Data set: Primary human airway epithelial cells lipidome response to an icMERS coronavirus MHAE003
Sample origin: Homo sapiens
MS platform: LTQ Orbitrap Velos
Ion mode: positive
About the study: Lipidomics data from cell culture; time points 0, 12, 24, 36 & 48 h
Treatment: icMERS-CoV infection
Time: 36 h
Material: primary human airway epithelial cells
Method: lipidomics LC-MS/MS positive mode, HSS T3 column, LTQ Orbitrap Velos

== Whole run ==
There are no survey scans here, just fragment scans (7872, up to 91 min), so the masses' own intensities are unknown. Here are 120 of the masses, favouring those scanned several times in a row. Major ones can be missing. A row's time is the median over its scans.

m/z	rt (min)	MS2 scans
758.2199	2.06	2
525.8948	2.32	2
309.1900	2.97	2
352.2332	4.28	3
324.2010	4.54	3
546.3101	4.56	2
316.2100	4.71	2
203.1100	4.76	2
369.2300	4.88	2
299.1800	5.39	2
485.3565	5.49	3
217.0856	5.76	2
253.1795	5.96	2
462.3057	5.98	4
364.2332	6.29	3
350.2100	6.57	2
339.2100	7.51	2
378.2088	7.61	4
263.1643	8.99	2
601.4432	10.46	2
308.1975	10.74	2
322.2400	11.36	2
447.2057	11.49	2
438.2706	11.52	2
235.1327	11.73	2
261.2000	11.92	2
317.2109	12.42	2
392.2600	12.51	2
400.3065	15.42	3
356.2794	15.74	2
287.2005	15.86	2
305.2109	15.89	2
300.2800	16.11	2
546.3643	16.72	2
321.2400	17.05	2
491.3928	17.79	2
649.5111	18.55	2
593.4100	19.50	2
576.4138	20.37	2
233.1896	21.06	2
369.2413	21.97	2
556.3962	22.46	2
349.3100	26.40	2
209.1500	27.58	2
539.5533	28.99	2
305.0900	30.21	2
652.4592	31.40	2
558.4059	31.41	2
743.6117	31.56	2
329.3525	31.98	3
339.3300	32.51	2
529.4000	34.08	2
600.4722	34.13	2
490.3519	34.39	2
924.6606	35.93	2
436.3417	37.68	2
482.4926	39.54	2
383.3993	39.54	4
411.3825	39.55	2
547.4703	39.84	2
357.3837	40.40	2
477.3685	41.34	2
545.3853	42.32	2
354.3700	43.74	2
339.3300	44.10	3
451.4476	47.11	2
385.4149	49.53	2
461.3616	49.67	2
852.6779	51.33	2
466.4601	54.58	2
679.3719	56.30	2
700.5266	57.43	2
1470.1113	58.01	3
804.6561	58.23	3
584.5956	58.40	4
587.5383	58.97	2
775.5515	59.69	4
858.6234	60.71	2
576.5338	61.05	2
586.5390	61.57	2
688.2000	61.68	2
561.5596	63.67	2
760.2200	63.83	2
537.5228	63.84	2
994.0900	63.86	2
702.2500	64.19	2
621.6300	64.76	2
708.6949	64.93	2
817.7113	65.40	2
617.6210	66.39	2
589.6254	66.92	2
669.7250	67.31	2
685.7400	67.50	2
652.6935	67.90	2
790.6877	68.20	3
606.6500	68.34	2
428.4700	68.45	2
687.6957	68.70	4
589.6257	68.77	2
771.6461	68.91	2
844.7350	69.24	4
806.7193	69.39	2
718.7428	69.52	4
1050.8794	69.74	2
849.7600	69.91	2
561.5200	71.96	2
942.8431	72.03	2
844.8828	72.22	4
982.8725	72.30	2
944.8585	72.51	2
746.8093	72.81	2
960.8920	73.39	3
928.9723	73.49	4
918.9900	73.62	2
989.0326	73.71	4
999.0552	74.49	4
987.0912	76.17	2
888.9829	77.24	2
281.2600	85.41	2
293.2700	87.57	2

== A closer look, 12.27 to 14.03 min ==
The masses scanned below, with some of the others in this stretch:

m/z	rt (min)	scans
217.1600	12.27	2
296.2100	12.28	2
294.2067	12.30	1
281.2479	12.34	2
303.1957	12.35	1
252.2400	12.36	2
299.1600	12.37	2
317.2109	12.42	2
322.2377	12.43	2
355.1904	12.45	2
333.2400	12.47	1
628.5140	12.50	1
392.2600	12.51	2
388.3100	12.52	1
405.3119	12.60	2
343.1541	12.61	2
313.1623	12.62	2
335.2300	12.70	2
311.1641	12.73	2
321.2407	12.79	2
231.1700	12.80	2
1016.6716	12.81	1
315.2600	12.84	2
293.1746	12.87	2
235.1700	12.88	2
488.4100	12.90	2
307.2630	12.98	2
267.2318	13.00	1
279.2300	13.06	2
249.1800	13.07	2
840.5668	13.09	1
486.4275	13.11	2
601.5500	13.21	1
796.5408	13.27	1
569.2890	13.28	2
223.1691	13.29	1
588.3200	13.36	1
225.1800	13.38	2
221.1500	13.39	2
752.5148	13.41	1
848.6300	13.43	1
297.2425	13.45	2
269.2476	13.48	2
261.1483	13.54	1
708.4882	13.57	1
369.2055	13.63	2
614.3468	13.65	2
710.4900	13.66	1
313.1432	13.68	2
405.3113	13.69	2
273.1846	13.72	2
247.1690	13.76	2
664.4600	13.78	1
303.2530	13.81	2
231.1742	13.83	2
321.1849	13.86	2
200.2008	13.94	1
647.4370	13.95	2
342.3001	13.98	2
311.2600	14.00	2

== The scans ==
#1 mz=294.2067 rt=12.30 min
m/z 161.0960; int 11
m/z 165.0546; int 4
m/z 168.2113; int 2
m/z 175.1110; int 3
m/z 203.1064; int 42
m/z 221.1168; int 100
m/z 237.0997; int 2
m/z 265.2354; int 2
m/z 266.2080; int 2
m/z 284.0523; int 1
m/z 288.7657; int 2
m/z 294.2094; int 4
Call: The ion is C17H28NO3+. Estimated probability 1.00.
Assigned peaks:
  161.0960: C11H13O+
  165.0546: C9H9O3+
  221.1168: C13H17O3+
  294.2094: C17H28NO3+ precursor

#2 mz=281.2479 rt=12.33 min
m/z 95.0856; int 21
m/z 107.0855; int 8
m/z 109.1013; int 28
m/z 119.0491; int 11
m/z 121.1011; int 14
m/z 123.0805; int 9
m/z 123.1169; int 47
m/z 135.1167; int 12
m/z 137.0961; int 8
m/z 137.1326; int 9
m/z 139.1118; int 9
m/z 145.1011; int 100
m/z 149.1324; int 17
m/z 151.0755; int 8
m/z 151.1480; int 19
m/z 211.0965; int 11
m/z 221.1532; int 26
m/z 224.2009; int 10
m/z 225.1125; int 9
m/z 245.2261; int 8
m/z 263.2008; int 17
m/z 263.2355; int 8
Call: The ion is C18H33O2+. Estimated probability 0.94.
Assigned peaks:
  95.0856: C7H11+
  107.0855: C8H11+
  109.1013: C8H13+
  121.1011: C9H13+
  123.0805: C8H11O+
  123.1169: C9H15+
  135.1167: C10H15+
  137.0961: C9H13O+
  137.1326: C10H17+
  139.1118: C9H15O+
  145.1011: C11H13+
  149.1324: C11H17+
  151.1480: C11H19+
  245.2261: C18H29+
  263.2355: C18H31O+

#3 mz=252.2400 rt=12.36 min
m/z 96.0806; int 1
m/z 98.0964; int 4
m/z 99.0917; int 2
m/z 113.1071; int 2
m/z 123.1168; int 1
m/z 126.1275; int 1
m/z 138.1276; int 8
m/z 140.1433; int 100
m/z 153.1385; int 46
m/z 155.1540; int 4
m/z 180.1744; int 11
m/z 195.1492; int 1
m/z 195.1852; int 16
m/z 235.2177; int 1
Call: Formula: undetermined. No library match.

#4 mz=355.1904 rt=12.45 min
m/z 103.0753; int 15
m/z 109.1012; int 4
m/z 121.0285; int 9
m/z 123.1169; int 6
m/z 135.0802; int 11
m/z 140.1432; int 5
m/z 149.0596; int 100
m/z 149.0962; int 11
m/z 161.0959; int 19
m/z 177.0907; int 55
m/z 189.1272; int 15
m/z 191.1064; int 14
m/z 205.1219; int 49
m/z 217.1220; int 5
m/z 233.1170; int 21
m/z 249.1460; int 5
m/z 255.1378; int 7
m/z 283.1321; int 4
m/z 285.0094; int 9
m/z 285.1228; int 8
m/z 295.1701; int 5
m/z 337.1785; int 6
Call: The ion is C22H27O4+. Estimated probability 1.00.
Assigned peaks:
  103.0753: C5H11O2+
  109.1012: C8H13+
  121.0285: C7H5O2+
  123.1169: C9H15+
  135.0802: C9H11O+
  149.0596: C9H9O2+
  149.0962: C10H13O+
  161.0959: C11H13O+
  177.0907: C11H13O2+
  189.1272: C13H17O+
  191.1064: C12H15O2+
  205.1219: C13H17O2+
  217.1220: C14H17O2+
  233.1170: C14H17O3+
  255.1378: C17H19O2+
  295.1701: C20H23O2+
  337.1785: C22H25O3+

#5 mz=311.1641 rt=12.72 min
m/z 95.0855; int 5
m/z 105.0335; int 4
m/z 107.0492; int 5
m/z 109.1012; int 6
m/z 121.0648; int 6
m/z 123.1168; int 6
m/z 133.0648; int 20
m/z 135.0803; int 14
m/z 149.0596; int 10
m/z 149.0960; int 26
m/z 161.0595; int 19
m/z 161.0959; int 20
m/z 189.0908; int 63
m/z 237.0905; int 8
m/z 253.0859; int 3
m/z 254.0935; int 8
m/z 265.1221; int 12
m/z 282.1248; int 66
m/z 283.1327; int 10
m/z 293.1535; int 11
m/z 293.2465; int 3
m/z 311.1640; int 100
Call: The ion is C20H23O3+. Estimated probability 1.00.
Assigned peaks:
  95.0855: C7H11+
  105.0335: C7H5O+
  107.0492: C7H7O+
  109.1012: C8H13+
  121.0648: C8H9O+
  123.1168: C9H15+
  133.0648: C9H9O+
  135.0803: C9H11O+
  149.0596: C9H9O2+
  149.0960: C10H13O+
  161.0595: C10H9O2+
  161.0959: C11H13O+
  189.0908: C12H13O2+
  237.0905: C16H13O2+
  253.0859: C16H13O3+
  254.0935: C16H14O3+•
  265.1221: C18H17O2+
  282.1248: C18H18O3+•
  283.1327: C18H19O3+
  293.1535: C20H21O2+
  311.1640: C20H23O3+ precursor

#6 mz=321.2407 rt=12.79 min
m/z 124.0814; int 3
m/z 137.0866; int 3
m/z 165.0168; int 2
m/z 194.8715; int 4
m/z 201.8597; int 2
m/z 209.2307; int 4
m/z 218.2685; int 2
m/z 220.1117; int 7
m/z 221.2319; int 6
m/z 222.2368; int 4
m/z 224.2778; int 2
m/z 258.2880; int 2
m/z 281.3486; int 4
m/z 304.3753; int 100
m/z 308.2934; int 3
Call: Best ion formula, uncertain: C20H33O3+. This scan alone may not settle the call.

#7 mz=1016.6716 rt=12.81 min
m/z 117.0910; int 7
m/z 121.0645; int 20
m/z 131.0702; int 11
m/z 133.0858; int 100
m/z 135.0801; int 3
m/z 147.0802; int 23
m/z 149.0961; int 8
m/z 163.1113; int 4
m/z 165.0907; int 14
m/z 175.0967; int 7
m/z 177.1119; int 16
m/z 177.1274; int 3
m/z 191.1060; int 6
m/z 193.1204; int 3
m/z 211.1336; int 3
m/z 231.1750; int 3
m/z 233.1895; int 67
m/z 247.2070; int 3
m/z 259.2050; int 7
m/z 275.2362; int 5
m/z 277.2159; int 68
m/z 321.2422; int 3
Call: C50H98NO19+; most likely C50H94O19 as [M+NH4]+. No structure assigned. Estimated probability 0.73.
Ranked candidates for C50H94O19 [M+NH4]+:
  CC(C)(C)CC(C)(C)c1ccc(OCCOCCOCCOCCOCCOCCOCCOCCOCCOCCOCCOCCOCCOCCOCCOCCOCCOCCO)cc1 (30%)
  CCCCCCCCc1ccc(OCCOCCOCCOCCOCCOCCOCCOCCOCCOCCOCCOCCOCCOCCOCCOCCOCCOCCO)cc1 (28%)
  not listed (42%)
Assigned peaks:
  117.0910: C6H13O2+
  121.0645: C8H9O+
  131.0702: C6H11O3+
  133.0858: C6H13O3+
  147.0802: C10H11O+
  149.0961: C10H13O+
  163.1113: C11H15O+
  165.0907: C10H13O2+
  175.0967: C8H15O4+
  177.1119: C8H17O4+
  191.1060: C12H15O2+
  233.1895: C16H25O+
  259.2050: C18H27O+
  275.2362: C19H31O+
  277.2159: C18H29O2+

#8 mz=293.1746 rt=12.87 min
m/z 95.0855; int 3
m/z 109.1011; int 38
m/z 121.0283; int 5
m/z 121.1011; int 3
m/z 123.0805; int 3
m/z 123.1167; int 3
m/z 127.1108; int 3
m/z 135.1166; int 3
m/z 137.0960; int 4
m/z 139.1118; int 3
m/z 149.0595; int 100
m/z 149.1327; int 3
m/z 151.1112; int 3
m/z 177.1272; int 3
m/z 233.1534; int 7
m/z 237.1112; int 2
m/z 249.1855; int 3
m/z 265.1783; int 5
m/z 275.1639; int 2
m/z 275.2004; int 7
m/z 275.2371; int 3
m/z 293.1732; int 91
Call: The ion is C17H25O4+. Estimated probability 1.00.
Assigned peaks:
  109.1011: C8H13+
  121.0283: C7H5O2+
  149.0595: C9H9O2+
  233.1534: C15H21O2+
  265.1783: C16H25O3+
  293.1732: C17H25O4+ precursor

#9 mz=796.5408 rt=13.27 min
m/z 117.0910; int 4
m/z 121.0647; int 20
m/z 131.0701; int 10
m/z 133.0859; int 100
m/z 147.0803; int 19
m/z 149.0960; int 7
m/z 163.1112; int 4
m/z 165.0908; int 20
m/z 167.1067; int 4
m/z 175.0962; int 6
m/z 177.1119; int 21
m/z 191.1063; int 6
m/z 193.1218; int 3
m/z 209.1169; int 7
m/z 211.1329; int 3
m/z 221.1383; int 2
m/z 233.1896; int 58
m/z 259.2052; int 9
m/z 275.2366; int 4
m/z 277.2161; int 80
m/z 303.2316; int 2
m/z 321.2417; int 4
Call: C40H78NO14+; most likely C40H74O14 as [M+NH4]+. No structure assigned. Estimated probability 0.92.
Ranked candidates for C40H74O14 [M+NH4]+:
  Triton X-100.13, CC(C)(C)CC(C)(C)c1ccc(OCCOCCOCCOCCOCCOCCOCCOCCOCCOCCOCCOCCOCCO)cc1 (46%)
  CCCCCCCCc1ccc(OCCOCCOCCOCCOCCOCCOCCOCCOCCOCCOCCOCCOCCO)cc1 (13%)
  not listed (41%)
Assigned peaks:
  121.0647: C8H9O+
  131.0701: C6H11O3+
  133.0859: C6H13O3+
  147.0803: C10H11O+
  149.0960: C10H13O+
  165.0908: C10H13O2+
  175.0962: C8H15O4+
  177.1119: C8H17O4+
  191.1063: C12H15O2+
  209.1169: C12H17O3+
  233.1896: C16H25O+
  259.2052: C18H27O+
  277.2161: C18H29O2+
  321.2417: C20H33O3+

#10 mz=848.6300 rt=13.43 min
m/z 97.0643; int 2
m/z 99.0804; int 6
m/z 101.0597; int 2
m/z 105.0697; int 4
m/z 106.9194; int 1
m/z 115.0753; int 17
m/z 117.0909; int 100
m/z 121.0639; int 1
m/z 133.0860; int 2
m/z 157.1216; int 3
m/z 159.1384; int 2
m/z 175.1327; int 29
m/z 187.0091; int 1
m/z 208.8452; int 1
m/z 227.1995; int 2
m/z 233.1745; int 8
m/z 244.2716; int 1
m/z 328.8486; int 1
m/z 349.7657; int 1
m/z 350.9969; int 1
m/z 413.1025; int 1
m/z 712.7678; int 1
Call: Likely CC(O)COC(C)COC(C)COC(C)COC(C)COC(C)COC(C)COC(C)COC(C)COC(C)COC(C)COC(C)COC(C)COC(C)CO (C42H86O15, [M+NH4]+). Estimated probability 0.77. Class: Organooxygen compounds.
Ranked candidates for C42H86O15 [M+NH4]+:
  CC(O)COC(C)COC(C)COC(C)COC(C)COC(C)COC(C)COC(C)COC(C)COC(C)COC(C)COC(C)COC(C)COC(C)CO (77%)
  not listed (23%)
Assigned peaks:
  99.0804: C6H11O+
  115.0753: C6H11O2+
  117.0909: C6H13O2+
  175.1327: C9H19O3+
  233.1745: C12H25O4+

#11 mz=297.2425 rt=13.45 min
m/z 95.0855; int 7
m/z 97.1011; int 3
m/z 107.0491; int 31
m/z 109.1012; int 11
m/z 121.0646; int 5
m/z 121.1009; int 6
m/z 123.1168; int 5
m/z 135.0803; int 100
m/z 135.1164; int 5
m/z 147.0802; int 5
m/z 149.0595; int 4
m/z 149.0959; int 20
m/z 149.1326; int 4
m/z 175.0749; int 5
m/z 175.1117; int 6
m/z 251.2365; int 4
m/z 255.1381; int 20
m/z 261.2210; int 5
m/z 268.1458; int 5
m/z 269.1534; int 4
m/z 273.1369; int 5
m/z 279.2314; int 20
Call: The ion is C18H33O3+. Estimated probability 1.00.
Assigned peaks:
  95.0855: C7H11+
  107.0491: C7H7O+
  109.1012: C8H13+
  121.0646: C8H9O+
  121.1009: C9H13+
  123.1168: C9H15+
  135.0803: C9H11O+
  135.1164: C10H15+
  147.0802: C10H11O+
  149.0959: C10H13O+
  149.1326: C11H17+
  251.2365: C17H31O+
  261.2210: C18H29O+
  279.2314: C18H31O2+

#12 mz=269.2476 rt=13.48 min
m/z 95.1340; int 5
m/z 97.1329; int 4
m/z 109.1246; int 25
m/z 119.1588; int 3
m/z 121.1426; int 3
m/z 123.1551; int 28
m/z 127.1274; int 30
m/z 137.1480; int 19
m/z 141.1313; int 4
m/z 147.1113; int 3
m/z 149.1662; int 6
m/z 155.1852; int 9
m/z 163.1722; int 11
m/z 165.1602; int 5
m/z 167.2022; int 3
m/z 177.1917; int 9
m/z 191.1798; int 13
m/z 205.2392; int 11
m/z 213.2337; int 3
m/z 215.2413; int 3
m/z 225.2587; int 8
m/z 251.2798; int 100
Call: Best ion formula, uncertain: C17H33O2+. This scan alone may not settle the call. Some main peaks are unassigned, so the spectrum may be mixed.

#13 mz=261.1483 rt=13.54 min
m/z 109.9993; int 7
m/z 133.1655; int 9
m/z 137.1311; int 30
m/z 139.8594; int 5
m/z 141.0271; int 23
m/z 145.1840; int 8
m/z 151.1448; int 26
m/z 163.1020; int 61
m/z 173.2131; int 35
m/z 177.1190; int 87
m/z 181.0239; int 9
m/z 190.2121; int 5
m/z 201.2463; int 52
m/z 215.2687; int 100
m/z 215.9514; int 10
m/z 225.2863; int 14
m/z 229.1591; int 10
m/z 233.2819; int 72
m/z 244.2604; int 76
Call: Best ion formula, uncertain: C16H21O3+. This scan alone may not settle the call. Some main peaks are unassigned, so the spectrum may be mixed.

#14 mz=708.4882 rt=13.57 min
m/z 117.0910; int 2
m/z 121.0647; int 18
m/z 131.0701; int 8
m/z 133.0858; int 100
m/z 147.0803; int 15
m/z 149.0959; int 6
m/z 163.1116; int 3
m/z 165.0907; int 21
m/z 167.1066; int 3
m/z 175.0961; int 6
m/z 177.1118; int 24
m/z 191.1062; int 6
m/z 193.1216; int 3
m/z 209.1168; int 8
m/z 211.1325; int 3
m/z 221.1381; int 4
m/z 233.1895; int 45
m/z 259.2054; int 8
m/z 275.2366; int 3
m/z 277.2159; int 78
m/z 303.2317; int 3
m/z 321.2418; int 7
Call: C36H70NO12+; most likely C36H66O12 as [M+NH4]+. No structure assigned. Estimated probability 0.90.
Ranked candidates for C36H66O12 [M+NH4]+:
  Octoxynol-11, CC(C)(C)CC(C)(C)c1ccc(OCCOCCOCCOCCOCCOCCOCCOCCOCCOCCOCCO)cc1 (44%)
  CCCCCCCCc1ccc(OCCOCCOCCOCCOCCOCCOCCOCCOCCOCCOCCO)cc1 (20%)
  not listed (36%)
Assigned peaks:
  121.0647: C8H9O+
  131.0701: C6H11O3+
  133.0858: C6H13O3+
  147.0803: C10H11O+
  149.0959: C10H13O+
  165.0907: C10H13O2+
  175.0961: C8H15O4+
  177.1118: C8H17O4+
  191.1062: C12H15O2+
  209.1168: C12H17O3+
  233.1895: C16H25O+
  259.2054: C18H27O+
  277.2159: C18H29O2+
  321.2418: C20H33O3+

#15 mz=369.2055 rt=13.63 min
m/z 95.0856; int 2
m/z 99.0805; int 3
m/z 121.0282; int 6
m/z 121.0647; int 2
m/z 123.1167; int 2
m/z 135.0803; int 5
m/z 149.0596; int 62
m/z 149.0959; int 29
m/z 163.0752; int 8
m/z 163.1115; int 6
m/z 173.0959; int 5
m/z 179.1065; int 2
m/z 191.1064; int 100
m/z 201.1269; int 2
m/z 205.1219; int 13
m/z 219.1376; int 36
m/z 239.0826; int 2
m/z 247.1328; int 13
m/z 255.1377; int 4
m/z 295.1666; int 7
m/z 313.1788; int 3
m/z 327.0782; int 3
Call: The ion is C23H29O4+. Estimated probability 0.97. Class: Organooxygen compounds.
Assigned peaks:
  121.0282: C7H5O2+
  135.0803: C9H11O+
  149.0596: C9H9O2+
  149.0959: C10H13O+
  163.0752: C10H11O2+
  163.1115: C11H15O+
  173.0959: C12H13O+
  191.1064: C12H15O2+
  205.1219: C13H17O2+
  219.1376: C14H19O2+
  247.1328: C15H19O3+
  255.1377: C17H19O2+

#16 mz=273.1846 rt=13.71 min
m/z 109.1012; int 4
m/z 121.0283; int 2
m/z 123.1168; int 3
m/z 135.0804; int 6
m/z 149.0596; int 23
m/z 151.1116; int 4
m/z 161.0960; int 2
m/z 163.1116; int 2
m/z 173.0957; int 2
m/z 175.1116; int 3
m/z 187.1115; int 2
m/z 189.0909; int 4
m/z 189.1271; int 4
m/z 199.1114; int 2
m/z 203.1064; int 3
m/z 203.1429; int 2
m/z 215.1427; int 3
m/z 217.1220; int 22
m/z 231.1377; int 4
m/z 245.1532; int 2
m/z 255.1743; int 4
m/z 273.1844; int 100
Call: The ion is C18H25O2+. Estimated probability 1.00.
Assigned peaks:
  109.1012: C8H13+
  121.0283: C7H5O2+
  123.1168: C9H15+
  135.0804: C9H11O+
  149.0596: C9H9O2+
  151.1116: C10H15O+
  161.0960: C11H13O+
  163.1116: C11H15O+
  173.0957: C12H13O+
  175.1116: C12H15O+
  187.1115: C13H15O+
  189.0909: C12H13O2+
  189.1271: C13H17O+
  199.1114: C14H15O+
  203.1064: C13H15O2+
  203.1429: C14H19O+
  215.1427: C15H19O+
  217.1220: C14H17O2+
  231.1377: C15H19O2+
  245.1532: C16H21O2+
  255.1743: C18H23O+
  273.1844: C18H25O2+ precursor

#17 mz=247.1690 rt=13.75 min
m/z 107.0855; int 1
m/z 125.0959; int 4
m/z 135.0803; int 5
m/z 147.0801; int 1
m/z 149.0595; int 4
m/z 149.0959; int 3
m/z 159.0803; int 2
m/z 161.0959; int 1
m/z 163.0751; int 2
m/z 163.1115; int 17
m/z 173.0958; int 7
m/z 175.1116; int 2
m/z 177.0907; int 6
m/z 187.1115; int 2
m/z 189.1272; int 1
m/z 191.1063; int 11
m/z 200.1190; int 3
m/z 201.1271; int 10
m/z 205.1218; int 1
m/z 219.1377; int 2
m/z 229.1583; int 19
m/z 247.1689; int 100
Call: C16H23O2+; most likely C16H22O2 as [M+H]+. No structure assigned. Estimated probability 0.94.
Assigned peaks:
  107.0855: C8H11+
  125.0959: C8H13O+
  135.0803: C9H11O+
  147.0801: C10H11O+
  149.0595: C9H9O2+
  149.0959: C10H13O+
  159.0803: C11H11O+
  161.0959: C11H13O+
  163.0751: C10H11O2+
  163.1115: C11H15O+
  173.0958: C12H13O+
  175.1116: C12H15O+
  177.0907: C11H13O2+
  187.1115: C13H15O+
  189.1272: C13H17O+
  191.1063: C12H15O2+
  200.1190: C14H16O+•
  201.1271: C14H17O+
  205.1218: C13H17O2+
  219.1377: C14H19O2+
  229.1583: C16H21O+
  247.1689: C16H23O2+ precursor

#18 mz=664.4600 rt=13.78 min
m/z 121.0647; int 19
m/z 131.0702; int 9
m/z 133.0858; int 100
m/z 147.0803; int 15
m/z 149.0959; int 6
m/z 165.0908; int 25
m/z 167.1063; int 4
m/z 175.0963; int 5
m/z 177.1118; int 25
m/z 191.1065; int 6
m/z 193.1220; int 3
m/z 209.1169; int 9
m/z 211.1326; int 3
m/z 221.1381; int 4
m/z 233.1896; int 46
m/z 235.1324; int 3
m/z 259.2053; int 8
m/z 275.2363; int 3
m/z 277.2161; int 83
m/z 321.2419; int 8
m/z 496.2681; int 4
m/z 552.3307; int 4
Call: C34H66NO11+; most likely C34H62O11 as [M+NH4]+. No structure assigned. Estimated probability 0.97. Class: Benzene and substituted derivatives.
Ranked candidates for C34H62O11 [M+NH4]+:
  Oxtoxynol-10, CC(C)(C)CC(C)(C)c1ccc(OCCOCCOCCOCCOCCOCCOCCOCCOCCOCCO)cc1 (47%)
  CCCCCCCCc1ccc(OCCOCCOCCOCCOCCOCCOCCOCCOCCOCCO)cc1 (9%)
  CCCCCC(C)(C)c1ccc(OCCOCCOCCOCCOCCOCCOCCOCCOCCOCCO)cc1 (3%)
  not listed (41%)
Assigned peaks:
  121.0647: C8H9O+
  131.0702: C6H11O3+
  133.0858: C6H13O3+
  147.0803: C10H11O+
  149.0959: C10H13O+
  165.0908: C10H13O2+
  175.0963: C8H15O4+
  177.1118: C8H17O4+
  191.1065: C12H15O2+
  209.1169: C12H17O3+
  221.1381: C10H21O5+
  233.1896: C16H25O+
  259.2053: C18H27O+
  277.2161: C18H29O2+
  321.2419: C20H33O3+

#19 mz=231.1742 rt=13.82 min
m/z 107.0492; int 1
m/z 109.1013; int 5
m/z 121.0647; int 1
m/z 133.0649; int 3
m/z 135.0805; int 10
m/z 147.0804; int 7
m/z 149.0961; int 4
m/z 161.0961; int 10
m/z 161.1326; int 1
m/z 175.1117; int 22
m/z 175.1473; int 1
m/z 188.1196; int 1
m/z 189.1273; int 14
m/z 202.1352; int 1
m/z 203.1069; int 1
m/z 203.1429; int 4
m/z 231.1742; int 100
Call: The ion is C16H23O+. Estimated probability 0.99.
Assigned peaks:
  107.0492: C7H7O+
  109.1013: C8H13+
  121.0647: C8H9O+
  133.0649: C9H9O+
  135.0805: C9H11O+
  147.0804: C10H11O+
  149.0961: C10H13O+
  161.0961: C11H13O+
  175.1117: C12H15O+
  175.1473: C13H19+
  189.1273: C13H17O+
  203.1429: C14H19O+
  231.1742: C16H23O+ precursor

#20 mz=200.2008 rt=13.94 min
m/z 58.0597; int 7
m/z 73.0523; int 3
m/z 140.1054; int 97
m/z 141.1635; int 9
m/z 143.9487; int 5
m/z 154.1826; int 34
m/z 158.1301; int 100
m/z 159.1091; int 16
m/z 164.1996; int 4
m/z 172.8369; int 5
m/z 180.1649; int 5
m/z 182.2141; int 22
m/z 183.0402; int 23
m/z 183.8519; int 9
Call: Best ion formula, uncertain: C12H26NO+. Some main peaks are unassigned, so the spectrum may be mixed.

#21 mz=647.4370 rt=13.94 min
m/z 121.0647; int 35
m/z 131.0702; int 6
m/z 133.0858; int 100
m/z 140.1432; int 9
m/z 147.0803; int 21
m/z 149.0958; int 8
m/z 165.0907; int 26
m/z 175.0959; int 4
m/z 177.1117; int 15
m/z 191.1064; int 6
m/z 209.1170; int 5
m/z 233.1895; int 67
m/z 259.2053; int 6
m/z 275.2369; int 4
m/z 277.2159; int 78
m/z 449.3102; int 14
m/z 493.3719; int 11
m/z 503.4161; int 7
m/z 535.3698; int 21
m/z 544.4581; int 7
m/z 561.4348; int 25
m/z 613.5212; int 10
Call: C34H63O11+; most likely C34H62O11 as [M+H]+. No structure assigned. Estimated probability 0.94.
Ranked candidates for C34H62O11 [M+H]+:
  Oxtoxynol-10, CC(C)(C)CC(C)(C)c1ccc(OCCOCCOCCOCCOCCOCCOCCOCCOCCOCCO)cc1 (45%)
  CCCCCCCCc1ccc(OCCOCCOCCOCCOCCOCCOCCOCCOCCOCCO)cc1 (10%)
  CC(C)(C)CC(C)(C)c1ccccc1OCCOCCOCCOCCOCCOCCOCCOCCOCCOCCO (4%)
  not listed (41%)
Assigned peaks:
  121.0647: C8H9O+
  131.0702: C6H11O3+
  133.0858: C6H13O3+
  147.0803: C10H11O+
  149.0958: C10H13O+
  165.0907: C10H13O2+
  175.0959: C8H15O4+
  177.1117: C8H17O4+
  191.1064: C12H15O2+
  209.1170: C12H17O3+
  233.1895: C16H25O+
  259.2053: C18H27O+
  275.2369: C19H31O+
  277.2159: C18H29O2+
  449.3102: C23H45O8+
  493.3719: C26H53O8+
  561.4348: C31H61O8+

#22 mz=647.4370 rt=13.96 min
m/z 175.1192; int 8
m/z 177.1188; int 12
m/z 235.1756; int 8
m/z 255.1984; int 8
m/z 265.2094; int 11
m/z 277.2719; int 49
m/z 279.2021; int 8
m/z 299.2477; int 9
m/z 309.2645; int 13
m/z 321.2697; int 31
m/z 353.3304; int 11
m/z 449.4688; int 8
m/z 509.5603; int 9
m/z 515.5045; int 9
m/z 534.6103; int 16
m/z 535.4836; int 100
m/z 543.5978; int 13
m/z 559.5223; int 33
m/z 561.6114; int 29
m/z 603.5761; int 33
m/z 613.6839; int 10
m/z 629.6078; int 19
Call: The ion is C34H63O11+. This scan alone may not settle the call. Some main peaks are unassigned, so the spectrum may be mixed.

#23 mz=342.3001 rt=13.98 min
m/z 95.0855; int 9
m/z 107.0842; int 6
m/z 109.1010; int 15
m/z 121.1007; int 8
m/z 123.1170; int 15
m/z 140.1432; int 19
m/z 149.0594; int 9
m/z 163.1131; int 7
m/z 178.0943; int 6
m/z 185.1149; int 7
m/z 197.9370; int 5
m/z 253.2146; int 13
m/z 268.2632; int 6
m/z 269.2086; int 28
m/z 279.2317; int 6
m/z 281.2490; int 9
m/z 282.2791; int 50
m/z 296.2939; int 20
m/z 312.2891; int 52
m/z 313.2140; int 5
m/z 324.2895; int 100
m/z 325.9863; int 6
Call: C20H40NO3+; most likely C20H39NO3 as [M+H]+. No structure assigned. Estimated probability 0.79.
Ranked candidates for C20H39NO3 [M+H]+:
  CCCCCCCCC=CCCCCCCCNC(CO)C(=O)O (in silico) (6%)
  not listed (94%)
Assigned peaks:
  95.0855: C7H11+
  109.1010: C8H13+
  121.1007: C9H13+
  123.1170: C9H15+
  140.1432: C9H18N+
  253.2146: C16H29O2+
  268.2632: C17H34NO+
  279.2317: C18H31O2+
  281.2490: C18H33O2+
  282.2791: C18H36NO+
  296.2939: C19H38NO+
  312.2891: C19H38NO2+
  324.2895: C20H38NO2+

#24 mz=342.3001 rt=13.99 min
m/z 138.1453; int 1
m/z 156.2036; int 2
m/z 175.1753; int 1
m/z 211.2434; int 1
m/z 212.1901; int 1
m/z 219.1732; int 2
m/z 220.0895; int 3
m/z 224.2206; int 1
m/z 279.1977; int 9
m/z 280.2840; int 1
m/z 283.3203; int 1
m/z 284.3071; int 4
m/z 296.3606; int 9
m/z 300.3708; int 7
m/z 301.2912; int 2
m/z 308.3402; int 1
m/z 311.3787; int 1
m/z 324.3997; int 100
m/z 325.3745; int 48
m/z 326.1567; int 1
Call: The ion is C20H40NO3+. This scan alone may not settle the call. Some main peaks are unassigned, so the spectrum may be mixed.

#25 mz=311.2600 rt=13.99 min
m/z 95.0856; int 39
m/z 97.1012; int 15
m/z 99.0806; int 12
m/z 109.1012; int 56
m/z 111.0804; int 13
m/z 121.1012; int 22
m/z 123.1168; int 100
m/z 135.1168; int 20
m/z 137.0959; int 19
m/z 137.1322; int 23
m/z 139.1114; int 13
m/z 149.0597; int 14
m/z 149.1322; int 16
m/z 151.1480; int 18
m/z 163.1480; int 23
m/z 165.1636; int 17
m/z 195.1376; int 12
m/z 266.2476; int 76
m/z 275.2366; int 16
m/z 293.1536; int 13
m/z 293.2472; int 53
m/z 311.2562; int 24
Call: Best ion formula, uncertain: C19H35O3+. Estimated probability 0.74.
Assigned peaks:
  95.0856: C7H11+
  97.1012: C7H13+
  99.0806: C6H11O+
  109.1012: C8H13+
  111.0804: C7H11O+
  121.1012: C9H13+
  123.1168: C9H15+
  135.1168: C10H15+
  137.0959: C9H13O+
  137.1322: C10H17+
  139.1114: C9H15O+
  149.1322: C11H17+
  151.1480: C11H19+
  163.1480: C12H19+
  165.1636: C12H21+
  195.1376: C12H19O2+
  275.2366: C19H31O+
  293.2472: C19H33O2+
  311.2562: C19H35O3+ precursor

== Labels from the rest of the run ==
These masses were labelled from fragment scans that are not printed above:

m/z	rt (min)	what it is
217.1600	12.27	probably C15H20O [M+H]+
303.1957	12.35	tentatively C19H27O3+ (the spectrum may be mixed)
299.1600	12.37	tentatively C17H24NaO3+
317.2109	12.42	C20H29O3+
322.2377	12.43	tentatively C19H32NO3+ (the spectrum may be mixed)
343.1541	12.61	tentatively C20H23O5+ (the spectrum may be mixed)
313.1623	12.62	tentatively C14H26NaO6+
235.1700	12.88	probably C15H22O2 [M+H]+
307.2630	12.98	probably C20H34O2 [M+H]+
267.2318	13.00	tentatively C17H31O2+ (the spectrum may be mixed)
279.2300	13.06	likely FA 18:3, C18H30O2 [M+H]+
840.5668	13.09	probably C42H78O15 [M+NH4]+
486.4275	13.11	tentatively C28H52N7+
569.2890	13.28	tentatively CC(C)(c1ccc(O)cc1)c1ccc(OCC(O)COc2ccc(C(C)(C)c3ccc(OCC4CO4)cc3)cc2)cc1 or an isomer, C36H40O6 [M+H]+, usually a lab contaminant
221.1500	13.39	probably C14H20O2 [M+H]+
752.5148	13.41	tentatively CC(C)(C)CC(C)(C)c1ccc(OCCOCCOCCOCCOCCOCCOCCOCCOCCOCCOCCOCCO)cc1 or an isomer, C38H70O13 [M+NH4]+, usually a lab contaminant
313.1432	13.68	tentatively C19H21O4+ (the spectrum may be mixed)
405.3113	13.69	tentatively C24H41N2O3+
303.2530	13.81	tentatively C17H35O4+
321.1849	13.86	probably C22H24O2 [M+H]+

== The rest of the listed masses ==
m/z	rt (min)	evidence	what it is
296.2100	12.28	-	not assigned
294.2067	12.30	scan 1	C17H28NO3+
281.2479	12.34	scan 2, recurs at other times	C18H33O2+ (perhaps background, or a peak's tail)
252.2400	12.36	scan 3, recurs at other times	not assigned (perhaps background, or a peak's tail)
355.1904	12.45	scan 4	C22H27O4+
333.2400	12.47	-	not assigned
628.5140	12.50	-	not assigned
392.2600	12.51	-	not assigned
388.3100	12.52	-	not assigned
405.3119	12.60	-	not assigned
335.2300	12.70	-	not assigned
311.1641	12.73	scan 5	C20H23O3+
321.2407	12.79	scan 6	tentatively C20H33O3+
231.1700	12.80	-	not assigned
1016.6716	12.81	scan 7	probably C50H94O19 [M+NH4]+
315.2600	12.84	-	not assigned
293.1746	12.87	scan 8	C17H25O4+
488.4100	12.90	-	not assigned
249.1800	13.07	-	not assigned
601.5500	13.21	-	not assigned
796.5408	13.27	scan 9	probably C40H74O14 [M+NH4]+
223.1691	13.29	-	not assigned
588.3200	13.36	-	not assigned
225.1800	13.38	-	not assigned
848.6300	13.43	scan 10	likely CC(O)COC(C)COC(C)COC(C)COC(C)COC(C)COC(C)COC(C)COC(C)COC(C)COC(C)COC(C)COC(C)COC(C)CO, C42H86O15 [M+NH4]+, usually a lab contaminant
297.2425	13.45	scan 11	C18H33O3+
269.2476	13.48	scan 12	tentatively C17H33O2+ (the spectrum may be mixed)
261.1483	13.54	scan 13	tentatively C16H21O3+ (the spectrum may be mixed)
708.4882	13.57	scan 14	probably C36H66O12 [M+NH4]+
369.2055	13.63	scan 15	C23H29O4+
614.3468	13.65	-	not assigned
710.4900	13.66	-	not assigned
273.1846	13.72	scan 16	C18H25O2+
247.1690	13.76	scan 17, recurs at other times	probably C16H22O2 [M+H]+ (perhaps background, or a peak's tail)
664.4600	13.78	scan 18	probably C34H62O11 [M+NH4]+
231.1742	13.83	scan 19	C16H23O+
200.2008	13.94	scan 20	tentatively C12H26NO+ (the spectrum may be mixed)
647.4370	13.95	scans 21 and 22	probably C34H62O11 [M+H]+
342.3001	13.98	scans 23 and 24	probably C20H39NO3 [M+H]+
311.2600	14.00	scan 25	tentatively C19H35O3+